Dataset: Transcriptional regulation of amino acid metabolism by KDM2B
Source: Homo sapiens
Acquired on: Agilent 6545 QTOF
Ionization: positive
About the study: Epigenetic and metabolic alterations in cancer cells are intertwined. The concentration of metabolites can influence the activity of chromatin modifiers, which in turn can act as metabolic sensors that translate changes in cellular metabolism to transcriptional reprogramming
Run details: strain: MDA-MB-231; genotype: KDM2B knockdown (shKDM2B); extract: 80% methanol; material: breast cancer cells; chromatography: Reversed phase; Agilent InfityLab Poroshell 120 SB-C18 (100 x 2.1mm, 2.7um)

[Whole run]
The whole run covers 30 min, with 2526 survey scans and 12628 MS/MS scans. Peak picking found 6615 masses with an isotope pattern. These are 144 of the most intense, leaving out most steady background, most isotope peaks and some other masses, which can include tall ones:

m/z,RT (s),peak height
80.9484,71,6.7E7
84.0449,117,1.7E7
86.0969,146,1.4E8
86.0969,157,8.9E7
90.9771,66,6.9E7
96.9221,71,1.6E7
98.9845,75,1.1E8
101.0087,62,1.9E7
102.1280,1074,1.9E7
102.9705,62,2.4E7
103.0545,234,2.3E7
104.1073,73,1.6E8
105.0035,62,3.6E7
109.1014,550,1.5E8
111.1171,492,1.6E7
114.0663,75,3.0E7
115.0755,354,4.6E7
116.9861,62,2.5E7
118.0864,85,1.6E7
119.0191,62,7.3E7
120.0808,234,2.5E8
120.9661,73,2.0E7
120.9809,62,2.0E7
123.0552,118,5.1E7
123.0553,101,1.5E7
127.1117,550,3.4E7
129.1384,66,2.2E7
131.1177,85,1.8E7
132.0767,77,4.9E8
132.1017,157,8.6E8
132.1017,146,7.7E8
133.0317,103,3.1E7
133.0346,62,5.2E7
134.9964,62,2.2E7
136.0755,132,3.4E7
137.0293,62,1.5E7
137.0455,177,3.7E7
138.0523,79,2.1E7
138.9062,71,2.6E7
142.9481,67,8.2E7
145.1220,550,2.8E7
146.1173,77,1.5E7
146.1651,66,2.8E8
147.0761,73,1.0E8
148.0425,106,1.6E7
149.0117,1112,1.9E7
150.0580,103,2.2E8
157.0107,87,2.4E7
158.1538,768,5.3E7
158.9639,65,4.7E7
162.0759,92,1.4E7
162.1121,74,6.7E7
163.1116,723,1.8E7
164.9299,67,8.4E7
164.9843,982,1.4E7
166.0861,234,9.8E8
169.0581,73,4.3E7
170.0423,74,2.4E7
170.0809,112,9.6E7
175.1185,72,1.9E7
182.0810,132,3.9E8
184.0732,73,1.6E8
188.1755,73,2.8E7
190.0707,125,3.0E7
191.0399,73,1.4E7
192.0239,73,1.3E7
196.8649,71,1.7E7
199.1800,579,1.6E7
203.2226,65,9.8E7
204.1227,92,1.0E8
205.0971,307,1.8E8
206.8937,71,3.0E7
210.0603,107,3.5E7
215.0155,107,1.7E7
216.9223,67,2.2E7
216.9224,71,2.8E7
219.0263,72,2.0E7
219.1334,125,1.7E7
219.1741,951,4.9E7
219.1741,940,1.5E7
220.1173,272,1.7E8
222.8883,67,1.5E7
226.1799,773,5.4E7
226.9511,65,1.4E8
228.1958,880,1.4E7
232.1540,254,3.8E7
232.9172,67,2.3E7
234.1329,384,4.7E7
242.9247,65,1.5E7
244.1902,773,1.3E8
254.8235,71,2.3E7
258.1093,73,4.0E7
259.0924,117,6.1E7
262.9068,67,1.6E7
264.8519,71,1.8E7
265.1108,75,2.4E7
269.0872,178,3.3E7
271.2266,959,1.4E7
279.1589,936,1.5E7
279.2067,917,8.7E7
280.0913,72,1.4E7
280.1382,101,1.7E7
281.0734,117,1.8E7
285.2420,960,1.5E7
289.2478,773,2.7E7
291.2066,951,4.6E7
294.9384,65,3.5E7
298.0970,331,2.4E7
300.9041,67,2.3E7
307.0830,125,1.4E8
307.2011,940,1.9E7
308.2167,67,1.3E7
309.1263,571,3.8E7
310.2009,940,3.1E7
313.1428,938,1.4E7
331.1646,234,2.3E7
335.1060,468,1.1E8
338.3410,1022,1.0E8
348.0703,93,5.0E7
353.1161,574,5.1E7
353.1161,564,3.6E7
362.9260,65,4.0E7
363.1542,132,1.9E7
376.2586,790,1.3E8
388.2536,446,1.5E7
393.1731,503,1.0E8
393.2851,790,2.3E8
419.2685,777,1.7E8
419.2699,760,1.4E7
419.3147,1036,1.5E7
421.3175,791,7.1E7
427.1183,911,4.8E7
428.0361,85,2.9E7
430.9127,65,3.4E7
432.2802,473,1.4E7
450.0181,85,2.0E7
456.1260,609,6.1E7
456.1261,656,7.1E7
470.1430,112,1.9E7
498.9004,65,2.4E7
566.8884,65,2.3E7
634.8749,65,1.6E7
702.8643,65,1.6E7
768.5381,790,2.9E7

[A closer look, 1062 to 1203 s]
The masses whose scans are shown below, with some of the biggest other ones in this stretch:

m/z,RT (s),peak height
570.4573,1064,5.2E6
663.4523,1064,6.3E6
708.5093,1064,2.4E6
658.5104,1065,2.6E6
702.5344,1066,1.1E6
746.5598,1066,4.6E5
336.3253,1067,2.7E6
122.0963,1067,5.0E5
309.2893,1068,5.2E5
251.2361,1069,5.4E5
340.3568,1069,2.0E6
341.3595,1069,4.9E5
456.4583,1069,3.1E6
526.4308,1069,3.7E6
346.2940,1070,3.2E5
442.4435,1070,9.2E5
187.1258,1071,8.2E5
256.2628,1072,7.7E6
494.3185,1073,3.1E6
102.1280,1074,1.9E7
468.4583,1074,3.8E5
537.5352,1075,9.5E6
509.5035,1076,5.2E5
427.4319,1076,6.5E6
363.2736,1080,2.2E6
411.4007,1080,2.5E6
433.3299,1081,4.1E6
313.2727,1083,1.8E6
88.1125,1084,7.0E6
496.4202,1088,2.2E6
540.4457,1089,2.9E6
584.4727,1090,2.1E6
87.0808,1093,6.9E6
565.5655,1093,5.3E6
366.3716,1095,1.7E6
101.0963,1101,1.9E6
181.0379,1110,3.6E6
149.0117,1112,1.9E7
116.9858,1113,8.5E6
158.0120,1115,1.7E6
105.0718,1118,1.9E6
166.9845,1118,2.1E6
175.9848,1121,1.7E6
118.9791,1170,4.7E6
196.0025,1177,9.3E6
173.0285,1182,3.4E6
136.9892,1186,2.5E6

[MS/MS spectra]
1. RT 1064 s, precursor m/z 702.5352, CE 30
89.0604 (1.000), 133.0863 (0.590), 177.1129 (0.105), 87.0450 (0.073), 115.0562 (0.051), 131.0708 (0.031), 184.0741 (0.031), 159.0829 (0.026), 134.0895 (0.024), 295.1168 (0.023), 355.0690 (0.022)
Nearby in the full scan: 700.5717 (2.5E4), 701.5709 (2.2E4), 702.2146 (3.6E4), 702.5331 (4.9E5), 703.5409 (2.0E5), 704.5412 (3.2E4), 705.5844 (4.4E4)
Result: Ion formula probably C35H76NO12+. Estimated probability 0.58.
Peak assignments:
177.1129 C8H17O4+
133.0863 C6H13O3+
89.0604 C4H9O2+
87.0450 C4H7O2+
Structure candidates for C35H72O12 [M+NH4]+, most likely first:
CCCCCCCCCCCCCOCCOCCOCCOCCOCCOCCOCCOCCOCCOCCOCCO, p=0.41
something else, p=0.59

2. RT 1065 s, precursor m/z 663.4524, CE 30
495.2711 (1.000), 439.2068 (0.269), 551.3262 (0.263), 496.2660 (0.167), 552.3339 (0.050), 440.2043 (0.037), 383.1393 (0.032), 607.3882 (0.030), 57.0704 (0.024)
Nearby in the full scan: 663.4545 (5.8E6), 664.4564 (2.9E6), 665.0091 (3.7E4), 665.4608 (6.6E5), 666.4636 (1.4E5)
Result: Ion formula probably C42H64O4P+. Another ion of the same compound would help confirm this. Much of the strong signal is not assigned to this ion.

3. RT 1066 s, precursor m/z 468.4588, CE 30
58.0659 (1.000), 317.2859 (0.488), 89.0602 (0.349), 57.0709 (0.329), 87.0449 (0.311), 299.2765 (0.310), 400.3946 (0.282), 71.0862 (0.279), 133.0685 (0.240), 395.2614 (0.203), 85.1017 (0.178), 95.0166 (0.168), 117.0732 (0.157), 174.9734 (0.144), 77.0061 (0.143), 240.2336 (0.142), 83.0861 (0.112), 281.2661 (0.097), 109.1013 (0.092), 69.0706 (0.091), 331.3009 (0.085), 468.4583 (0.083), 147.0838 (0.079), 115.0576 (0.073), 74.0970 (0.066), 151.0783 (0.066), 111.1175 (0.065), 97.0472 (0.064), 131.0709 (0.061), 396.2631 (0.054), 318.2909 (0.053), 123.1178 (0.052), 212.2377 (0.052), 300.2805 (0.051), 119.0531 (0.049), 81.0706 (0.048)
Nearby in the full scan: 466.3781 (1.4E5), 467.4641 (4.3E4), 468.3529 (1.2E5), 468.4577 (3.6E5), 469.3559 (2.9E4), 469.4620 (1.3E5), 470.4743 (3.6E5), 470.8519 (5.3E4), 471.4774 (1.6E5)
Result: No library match. No confident formula. By mass alone: 131.0709 C6H11O3+, 111.1175 C8H15+, 109.1013 C8H13+, 89.0602 C4H9O2+, 85.1017 C6H13+, 83.0861 C6H11+, 74.0970 C4H12N+, 71.0862 C5H11+, 69.0706 C5H9+. Possible markers: 89.0602 (polyethylene glycol unit).

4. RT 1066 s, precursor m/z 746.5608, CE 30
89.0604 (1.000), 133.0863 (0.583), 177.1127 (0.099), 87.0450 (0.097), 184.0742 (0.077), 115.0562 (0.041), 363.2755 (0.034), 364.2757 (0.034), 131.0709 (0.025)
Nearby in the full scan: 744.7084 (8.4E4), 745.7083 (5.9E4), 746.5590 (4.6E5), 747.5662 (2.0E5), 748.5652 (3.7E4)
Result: Ion formula probably C37H80NO13+. Estimated probability 0.66. Likely class: Organooxygen compounds.
Peak assignments:
177.1127 C8H17O4+
133.0863 C6H13O3+
89.0604 C4H9O2+
87.0450 C4H7O2+
Structure candidates for C37H76O13 [M+NH4]+, most likely first:
CCCCCCCCCCCCCOCCOCCOCCOCCOCCOCCOCCOCCOCCOCCOCCOCCO, p=0.16
CCCCCCCCCCCC(C)OCCOCCOCCOCCOCCOCCOCCOCCOCCOCCOCCOCCO (in silico), p=0.06
something else, p=0.78

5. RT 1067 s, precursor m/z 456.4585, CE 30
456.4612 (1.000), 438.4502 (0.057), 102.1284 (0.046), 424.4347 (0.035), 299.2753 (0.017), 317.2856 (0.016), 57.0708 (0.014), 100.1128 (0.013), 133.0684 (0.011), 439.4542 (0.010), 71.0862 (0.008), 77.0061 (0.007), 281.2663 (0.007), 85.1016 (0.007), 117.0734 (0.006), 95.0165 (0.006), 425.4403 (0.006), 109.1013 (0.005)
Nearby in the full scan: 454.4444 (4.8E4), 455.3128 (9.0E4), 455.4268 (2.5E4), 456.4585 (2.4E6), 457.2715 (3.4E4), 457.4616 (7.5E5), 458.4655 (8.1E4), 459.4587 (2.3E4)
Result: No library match. No confident formula. Mass differences fit H2O to 438.4502, CH4O to 424.4347. By mass alone: 109.1013 C8H13+, 102.1284 C6H16N+, 100.1128 C6H14N+, 85.1016 C6H13+, 71.0862 C5H11+.

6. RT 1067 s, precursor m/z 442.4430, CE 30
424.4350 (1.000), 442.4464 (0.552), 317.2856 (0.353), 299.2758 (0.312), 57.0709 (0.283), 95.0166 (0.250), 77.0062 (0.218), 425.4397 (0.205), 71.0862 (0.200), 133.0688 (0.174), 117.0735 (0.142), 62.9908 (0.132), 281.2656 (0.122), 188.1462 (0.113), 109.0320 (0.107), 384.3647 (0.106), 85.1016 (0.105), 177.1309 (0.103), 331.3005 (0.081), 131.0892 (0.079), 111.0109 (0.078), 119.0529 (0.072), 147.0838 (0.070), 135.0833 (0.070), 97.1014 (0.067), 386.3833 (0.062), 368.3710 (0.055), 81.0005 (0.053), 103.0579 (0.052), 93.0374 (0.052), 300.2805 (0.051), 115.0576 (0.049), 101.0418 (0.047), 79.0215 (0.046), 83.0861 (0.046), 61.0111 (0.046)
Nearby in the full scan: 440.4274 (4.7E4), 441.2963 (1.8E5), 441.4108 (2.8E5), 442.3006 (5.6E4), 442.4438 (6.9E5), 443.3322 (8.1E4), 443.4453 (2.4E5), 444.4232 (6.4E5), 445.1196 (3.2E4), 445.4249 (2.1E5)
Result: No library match. No confident formula. Mass differences fit H2O to 424.4350. By mass alone: 97.1014 C7H13+, 85.1016 C6H13+, 71.0862 C5H11+.

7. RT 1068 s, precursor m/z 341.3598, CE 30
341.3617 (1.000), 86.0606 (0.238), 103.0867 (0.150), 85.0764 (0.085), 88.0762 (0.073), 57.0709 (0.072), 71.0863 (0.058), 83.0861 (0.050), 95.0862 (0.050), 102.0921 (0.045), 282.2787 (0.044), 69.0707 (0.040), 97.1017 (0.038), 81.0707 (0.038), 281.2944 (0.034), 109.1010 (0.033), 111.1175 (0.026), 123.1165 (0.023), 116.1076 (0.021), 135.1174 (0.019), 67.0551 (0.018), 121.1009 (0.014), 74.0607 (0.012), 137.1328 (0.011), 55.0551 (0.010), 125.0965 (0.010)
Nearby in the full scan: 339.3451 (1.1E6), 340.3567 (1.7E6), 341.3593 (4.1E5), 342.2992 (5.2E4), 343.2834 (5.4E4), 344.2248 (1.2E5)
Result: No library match. No confident formula. By mass alone: 135.1174 C10H15+, 116.1076 C6H14NO+, 111.1175 C8H15+, 103.0867 C4H11N2O+, 102.0921 C5H12NO+, 97.1017 C7H13+, 95.0862 C7H11+, 88.0762 C4H10NO+, 86.0606 C4H8NO+, 85.0764 C4H9N2+, 83.0861 C6H11+, 74.0607 C3H8NO+, 71.0863 C5H11+.

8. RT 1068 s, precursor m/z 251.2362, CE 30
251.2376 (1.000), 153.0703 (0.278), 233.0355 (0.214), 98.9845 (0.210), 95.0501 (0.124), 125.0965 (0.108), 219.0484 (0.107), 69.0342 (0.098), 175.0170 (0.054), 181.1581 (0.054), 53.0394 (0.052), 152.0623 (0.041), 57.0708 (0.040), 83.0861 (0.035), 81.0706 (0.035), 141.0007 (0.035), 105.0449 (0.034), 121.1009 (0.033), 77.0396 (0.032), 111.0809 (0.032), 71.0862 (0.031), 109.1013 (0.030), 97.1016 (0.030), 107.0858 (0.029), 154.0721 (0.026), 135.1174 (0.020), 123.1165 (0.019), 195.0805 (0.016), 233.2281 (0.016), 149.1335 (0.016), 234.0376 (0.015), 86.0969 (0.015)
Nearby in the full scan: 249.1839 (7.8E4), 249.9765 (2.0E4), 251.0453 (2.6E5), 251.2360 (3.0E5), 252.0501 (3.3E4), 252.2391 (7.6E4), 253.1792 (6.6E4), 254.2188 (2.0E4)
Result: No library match. No confident formula. By mass alone: 135.1174 C10H15+, 125.0965 C8H13O+, 111.0809 C7H11O+, 109.1013 C8H13+, 107.0858 C8H11+, 97.1016 C7H13+, 83.0861 C6H11+, 81.0706 C6H9+, 71.0862 C5H11+, 69.0342 C4H5O+.

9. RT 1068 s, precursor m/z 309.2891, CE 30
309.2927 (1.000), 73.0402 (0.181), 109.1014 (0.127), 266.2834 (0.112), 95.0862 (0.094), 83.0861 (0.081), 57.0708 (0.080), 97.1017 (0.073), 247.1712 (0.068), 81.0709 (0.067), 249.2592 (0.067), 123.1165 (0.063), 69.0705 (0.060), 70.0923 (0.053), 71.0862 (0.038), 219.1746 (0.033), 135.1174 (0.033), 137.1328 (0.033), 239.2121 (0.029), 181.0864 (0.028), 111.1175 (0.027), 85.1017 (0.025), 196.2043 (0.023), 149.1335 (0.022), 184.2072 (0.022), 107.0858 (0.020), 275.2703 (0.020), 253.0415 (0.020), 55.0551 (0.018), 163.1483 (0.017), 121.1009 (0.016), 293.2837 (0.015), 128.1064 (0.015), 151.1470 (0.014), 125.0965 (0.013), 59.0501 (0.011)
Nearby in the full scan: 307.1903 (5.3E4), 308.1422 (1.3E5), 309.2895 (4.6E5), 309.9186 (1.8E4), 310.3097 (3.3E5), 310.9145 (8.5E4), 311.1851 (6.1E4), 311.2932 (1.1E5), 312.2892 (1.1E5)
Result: [M+H]+ of C19H36N2O; a weak lead is [(9Z,12Z)-octadeca-9,12-dienyl]urea, CCCCCC=CCC=CCCCCCCCCNC(N)=O or something close to it. Estimated probability 0.59.
Peak assignments:
309.2927 precursor
249.2592 C18H33+
239.2121 C14H27N2O+
184.2072 C12H26N+
163.1483 C12H19+
149.1335 C11H17+
137.1328 C10H17+
135.1174 C10H15+
125.0965 C8H13O+
123.1165 C9H15+
121.1009 C9H13+
111.1175 C8H15+
109.1014 C8H13+
107.0858 C8H11+
97.1017 C7H13+
95.0862 C7H11+
85.1017 C6H13+
83.0861 C6H11+
81.0709 C6H9+
73.0402 C2H5N2O+
71.0862 C5H11+
69.0705 C5H9+
59.0501 C3H7O+
57.0708 C4H9+
55.0551 C4H7+

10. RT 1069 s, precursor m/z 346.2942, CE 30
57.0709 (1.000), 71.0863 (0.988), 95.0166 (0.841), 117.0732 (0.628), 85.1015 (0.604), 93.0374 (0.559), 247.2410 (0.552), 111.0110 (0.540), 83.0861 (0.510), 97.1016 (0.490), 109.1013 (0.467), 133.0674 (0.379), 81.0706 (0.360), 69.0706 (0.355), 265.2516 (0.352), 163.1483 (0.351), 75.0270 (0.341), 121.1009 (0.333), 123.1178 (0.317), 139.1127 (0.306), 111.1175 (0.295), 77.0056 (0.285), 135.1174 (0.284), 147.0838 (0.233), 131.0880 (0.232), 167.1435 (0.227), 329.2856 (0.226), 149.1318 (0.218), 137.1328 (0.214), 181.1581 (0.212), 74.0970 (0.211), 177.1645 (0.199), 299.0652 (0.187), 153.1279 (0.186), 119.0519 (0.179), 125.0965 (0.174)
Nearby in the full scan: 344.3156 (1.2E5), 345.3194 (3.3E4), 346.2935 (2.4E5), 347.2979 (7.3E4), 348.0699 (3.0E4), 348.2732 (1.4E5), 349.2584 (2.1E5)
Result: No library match. No confident formula. By mass alone: 139.1127 C9H15O+, 137.1328 C10H17+, 135.1174 C10H15+, 125.0965 C8H13O+, 111.1175 C8H15+, 109.1013 C8H13+, 97.1016 C7H13+, 85.1015 C6H13+, 83.0861 C6H11+, 81.0706 C6H9+, 74.0970 C4H12N+, 69.0706 C5H9+.

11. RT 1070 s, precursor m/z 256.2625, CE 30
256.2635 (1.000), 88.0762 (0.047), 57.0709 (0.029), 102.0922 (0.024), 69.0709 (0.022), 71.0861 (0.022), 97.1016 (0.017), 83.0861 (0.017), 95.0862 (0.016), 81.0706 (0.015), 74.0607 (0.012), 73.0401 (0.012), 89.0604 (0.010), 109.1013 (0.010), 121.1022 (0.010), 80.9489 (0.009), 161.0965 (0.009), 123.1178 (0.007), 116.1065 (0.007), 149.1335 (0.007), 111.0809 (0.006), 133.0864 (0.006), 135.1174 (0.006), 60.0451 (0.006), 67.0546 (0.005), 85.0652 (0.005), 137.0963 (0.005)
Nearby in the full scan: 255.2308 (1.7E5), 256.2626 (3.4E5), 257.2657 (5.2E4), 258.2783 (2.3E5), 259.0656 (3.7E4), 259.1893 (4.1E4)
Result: [M+H]+ of C16H33NO; a weak lead is Palmitamide, CCCCCCCCCCCCCCCC(N)=O or something close to it. Estimated probability 0.53.
Peak assignments:
256.2635 precursor
135.1174 C10H15+
123.1178 C9H15+
121.1022 C9H13+
116.1065 C6H14NO+
111.0809 C7H11O+
109.1013 C8H13+
102.0922 C5H12NO+
97.1016 C7H13+
95.0862 C7H11+
88.0762 C4H10NO+
85.0652 C5H9O+
83.0861 C6H11+
81.0706 C6H9+
74.0607 C3H8NO+
71.0861 C5H11+
69.0709 C5H9+
67.0546 C5H7+
60.0451 C2H6NO+
57.0709 C4H9+

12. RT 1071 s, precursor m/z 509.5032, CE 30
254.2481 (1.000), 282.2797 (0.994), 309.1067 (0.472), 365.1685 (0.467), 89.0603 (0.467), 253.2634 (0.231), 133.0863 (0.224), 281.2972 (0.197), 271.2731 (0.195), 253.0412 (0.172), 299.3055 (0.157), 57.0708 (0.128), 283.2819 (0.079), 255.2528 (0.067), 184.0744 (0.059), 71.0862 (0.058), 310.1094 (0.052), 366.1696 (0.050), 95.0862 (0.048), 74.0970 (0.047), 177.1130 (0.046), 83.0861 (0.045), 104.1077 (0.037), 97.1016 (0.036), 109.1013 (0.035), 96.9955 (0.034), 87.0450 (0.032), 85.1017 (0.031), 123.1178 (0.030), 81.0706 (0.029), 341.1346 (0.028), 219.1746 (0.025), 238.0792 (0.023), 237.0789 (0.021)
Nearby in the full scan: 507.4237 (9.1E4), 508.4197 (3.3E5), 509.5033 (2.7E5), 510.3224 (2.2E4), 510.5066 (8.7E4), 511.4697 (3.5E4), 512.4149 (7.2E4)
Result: Likely N-[2-(tetradecanoylamino)ethyl]hexadecanamide, CCCCCCCCCCCCCCCC(=O)NCCNC(=O)CCCCCCCCCCCCC or a close isomer (C32H64N2O2, [M+H]+). Estimated probability 0.72.
Peak assignments:
282.2797 C18H36NO+
254.2481 C16H32NO+
95.0862 C7H11+
83.0861 C6H11+
74.0970 C4H12N+
71.0862 C5H11+
57.0708 C4H9+

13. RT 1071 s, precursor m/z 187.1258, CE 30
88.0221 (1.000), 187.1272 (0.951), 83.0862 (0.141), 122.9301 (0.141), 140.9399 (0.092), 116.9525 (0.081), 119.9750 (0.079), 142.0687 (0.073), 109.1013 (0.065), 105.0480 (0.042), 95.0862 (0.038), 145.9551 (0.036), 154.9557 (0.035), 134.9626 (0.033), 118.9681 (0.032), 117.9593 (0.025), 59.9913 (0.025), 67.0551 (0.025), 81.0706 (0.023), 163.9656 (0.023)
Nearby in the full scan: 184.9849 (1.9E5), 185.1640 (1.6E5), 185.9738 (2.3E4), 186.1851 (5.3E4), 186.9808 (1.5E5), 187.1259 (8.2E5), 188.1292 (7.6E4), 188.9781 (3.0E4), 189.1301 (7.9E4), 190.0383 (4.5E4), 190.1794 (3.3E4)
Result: Tentatively 3-cyclohexyl-1,1-dimethylthiourea, CN(C)C(=S)NC1CCCCC1 (C9H18N2S, [M+H]+). Estimated probability 0.62.
Peak assignments:
187.1272 precursor
142.0687 C7H12NS+
109.1013 C8H13+
105.0480 C3H9N2S+
88.0221 C3H6NS+
83.0862 C6H11+
Structure candidates for C9H18N2S [M+H]+, most likely first:
3-cyclohexyl-1,1-dimethylthiourea, CN(C)C(=S)NC1CCCCC1, p=0.62
something else, p=0.38

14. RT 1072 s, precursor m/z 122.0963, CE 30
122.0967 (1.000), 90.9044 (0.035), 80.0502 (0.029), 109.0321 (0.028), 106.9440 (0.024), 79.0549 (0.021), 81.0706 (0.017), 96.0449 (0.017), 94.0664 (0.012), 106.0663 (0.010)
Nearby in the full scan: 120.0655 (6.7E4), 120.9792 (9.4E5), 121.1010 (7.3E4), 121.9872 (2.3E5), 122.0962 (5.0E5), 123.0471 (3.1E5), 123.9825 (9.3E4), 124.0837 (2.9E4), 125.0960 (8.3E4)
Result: Ion formula C8H12N+; adduct and structure open. This scan alone may not settle the call.

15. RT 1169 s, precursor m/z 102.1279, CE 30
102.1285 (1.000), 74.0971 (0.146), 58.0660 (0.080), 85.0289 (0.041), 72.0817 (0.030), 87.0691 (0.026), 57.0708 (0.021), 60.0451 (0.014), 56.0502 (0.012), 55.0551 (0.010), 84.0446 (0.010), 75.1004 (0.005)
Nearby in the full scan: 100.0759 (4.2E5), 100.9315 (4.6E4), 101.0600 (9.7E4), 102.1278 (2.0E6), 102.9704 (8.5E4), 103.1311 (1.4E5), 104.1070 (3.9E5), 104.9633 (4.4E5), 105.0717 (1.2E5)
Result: C6H16N+; most likely C6H15N as [M+H]+. No structure assigned. Estimated probability 0.97. Likely class: Organonitrogen compounds.
Peak assignments:
102.1285 precursor
74.0971 C4H12N+
72.0817 C4H10N+
58.0660 C3H8N+
57.0708 C4H9+
55.0551 C4H7+
Structure candidates for C6H15N [M+H]+, most likely first:
Triethylamine, CCN(CC)CC, p=0.40
hexylamine, CCCCCCN, p=0.05
something else, p=0.55

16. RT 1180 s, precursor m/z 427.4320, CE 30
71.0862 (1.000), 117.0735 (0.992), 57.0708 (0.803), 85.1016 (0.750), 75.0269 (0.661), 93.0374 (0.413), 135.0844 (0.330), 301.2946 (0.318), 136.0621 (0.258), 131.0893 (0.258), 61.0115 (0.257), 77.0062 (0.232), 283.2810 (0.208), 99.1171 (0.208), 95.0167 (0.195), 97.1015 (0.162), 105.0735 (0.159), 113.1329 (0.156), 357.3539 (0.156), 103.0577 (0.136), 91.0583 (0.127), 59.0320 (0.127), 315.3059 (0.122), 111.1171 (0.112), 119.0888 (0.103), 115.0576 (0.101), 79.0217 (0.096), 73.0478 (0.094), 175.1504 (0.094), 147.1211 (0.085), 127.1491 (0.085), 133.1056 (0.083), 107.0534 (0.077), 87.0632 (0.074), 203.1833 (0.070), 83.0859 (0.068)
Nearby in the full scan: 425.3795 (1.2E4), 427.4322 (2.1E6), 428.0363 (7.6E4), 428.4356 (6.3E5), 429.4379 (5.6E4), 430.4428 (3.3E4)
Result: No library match. No confident formula. By mass alone: 136.0621 C5H6N5+, 113.1329 C8H17+, 111.1171 C8H15+, 99.1171 C7H15+, 97.1015 C7H13+, 85.1016 C6H13+, 83.0859 C6H11+, 71.0862 C5H11+. Possible markers: 136.0621 (protonated adenine).

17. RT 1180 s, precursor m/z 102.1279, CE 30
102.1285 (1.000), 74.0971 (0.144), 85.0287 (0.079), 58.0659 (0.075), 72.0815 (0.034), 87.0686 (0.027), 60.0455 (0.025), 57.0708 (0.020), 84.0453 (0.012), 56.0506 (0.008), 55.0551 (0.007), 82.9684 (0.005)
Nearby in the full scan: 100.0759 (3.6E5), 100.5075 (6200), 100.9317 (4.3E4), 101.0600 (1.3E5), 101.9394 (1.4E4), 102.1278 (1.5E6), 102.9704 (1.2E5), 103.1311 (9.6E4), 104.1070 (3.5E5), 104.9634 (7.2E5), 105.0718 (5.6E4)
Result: C6H16N+; most likely C6H15N as [M+H]+. No structure assigned. Estimated probability 0.98. Likely class: Organonitrogen compounds.
Peak assignments:
102.1285 precursor
74.0971 C4H12N+
72.0815 C4H10N+
58.0659 C3H8N+
57.0708 C4H9+
55.0551 C4H7+
Structure candidates for C6H15N [M+H]+, most likely first:
Triethylamine, CCN(CC)CC, p=0.41
hexylamine, CCCCCCN, p=0.05
something else, p=0.54

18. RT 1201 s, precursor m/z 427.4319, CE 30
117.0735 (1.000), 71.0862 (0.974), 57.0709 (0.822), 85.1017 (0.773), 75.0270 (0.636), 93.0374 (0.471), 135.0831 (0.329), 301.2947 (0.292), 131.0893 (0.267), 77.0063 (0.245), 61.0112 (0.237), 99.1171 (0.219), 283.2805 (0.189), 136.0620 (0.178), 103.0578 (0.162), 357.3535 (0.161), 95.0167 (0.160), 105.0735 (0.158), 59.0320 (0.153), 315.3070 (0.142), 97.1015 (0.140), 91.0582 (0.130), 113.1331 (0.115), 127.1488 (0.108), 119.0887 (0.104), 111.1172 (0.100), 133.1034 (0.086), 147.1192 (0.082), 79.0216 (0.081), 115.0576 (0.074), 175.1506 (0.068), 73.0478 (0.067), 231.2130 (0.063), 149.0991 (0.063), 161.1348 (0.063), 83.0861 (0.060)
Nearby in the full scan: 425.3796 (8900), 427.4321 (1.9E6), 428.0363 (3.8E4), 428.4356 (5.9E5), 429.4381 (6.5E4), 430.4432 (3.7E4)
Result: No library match. No confident formula. By mass alone: 136.0620 C5H6N5+, 127.1488 C9H19+, 113.1331 C8H17+, 111.1172 C8H15+, 99.1171 C7H15+, 97.1015 C7H13+, 85.1017 C6H13+, 83.0861 C6H11+, 71.0862 C5H11+. Possible markers: 136.0620 (protonated adenine).

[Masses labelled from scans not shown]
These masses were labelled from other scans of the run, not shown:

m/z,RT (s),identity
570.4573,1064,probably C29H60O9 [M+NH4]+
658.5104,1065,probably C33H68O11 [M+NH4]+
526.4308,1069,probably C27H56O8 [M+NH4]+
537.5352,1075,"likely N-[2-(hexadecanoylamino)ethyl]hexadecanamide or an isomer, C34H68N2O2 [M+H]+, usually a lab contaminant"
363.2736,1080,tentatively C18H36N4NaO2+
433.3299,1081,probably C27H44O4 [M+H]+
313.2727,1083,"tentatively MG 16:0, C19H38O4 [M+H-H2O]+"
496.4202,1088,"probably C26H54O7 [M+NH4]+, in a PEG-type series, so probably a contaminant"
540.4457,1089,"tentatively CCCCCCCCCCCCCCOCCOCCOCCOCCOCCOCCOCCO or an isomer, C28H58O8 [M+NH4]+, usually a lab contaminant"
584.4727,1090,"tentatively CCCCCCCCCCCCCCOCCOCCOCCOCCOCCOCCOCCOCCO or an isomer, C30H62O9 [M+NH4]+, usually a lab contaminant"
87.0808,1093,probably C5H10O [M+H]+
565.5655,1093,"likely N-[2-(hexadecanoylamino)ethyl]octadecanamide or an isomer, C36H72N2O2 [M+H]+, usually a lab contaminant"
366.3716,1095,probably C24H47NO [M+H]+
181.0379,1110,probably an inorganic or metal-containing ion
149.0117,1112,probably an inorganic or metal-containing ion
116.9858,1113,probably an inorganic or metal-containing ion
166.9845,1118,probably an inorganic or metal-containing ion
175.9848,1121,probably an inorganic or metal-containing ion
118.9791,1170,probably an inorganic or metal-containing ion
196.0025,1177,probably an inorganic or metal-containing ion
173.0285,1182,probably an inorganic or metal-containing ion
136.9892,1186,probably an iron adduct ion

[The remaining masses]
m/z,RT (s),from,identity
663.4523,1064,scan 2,tentatively C42H64O4P+ (the spectrum may be mixed)
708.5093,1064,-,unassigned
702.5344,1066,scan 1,tentatively C35H76NO12+
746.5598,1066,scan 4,tentatively C37H80NO13+
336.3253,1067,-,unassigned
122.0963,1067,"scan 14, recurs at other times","probably C8H12N+ (perhaps background, or a peak's tail)"
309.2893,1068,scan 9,"tentatively [(9Z,12Z)-octadeca-9,12-dienyl]urea or an isomer, C19H36N2O [M+H]+"
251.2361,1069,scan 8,unassigned
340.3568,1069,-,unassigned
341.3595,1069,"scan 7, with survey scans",probably an isotope peak of 340.3568
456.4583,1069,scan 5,unassigned
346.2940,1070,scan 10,unassigned
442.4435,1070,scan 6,unassigned
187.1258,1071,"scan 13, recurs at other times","tentatively 3-cyclohexyl-1,1-dimethylthiourea, C9H18N2S [M+H]+ (perhaps background, or a peak's tail)"
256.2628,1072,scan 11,"tentatively Palmitamide or an isomer, C16H33NO [M+H]+, usually a lab contaminant"
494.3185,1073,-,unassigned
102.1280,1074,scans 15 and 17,probably C6H15N [M+H]+
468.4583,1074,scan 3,unassigned
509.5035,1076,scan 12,"likely N-[2-(tetradecanoylamino)ethyl]hexadecanamide or an isomer, C32H64N2O2 [M+H]+, usually a lab contaminant"
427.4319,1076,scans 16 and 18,unassigned
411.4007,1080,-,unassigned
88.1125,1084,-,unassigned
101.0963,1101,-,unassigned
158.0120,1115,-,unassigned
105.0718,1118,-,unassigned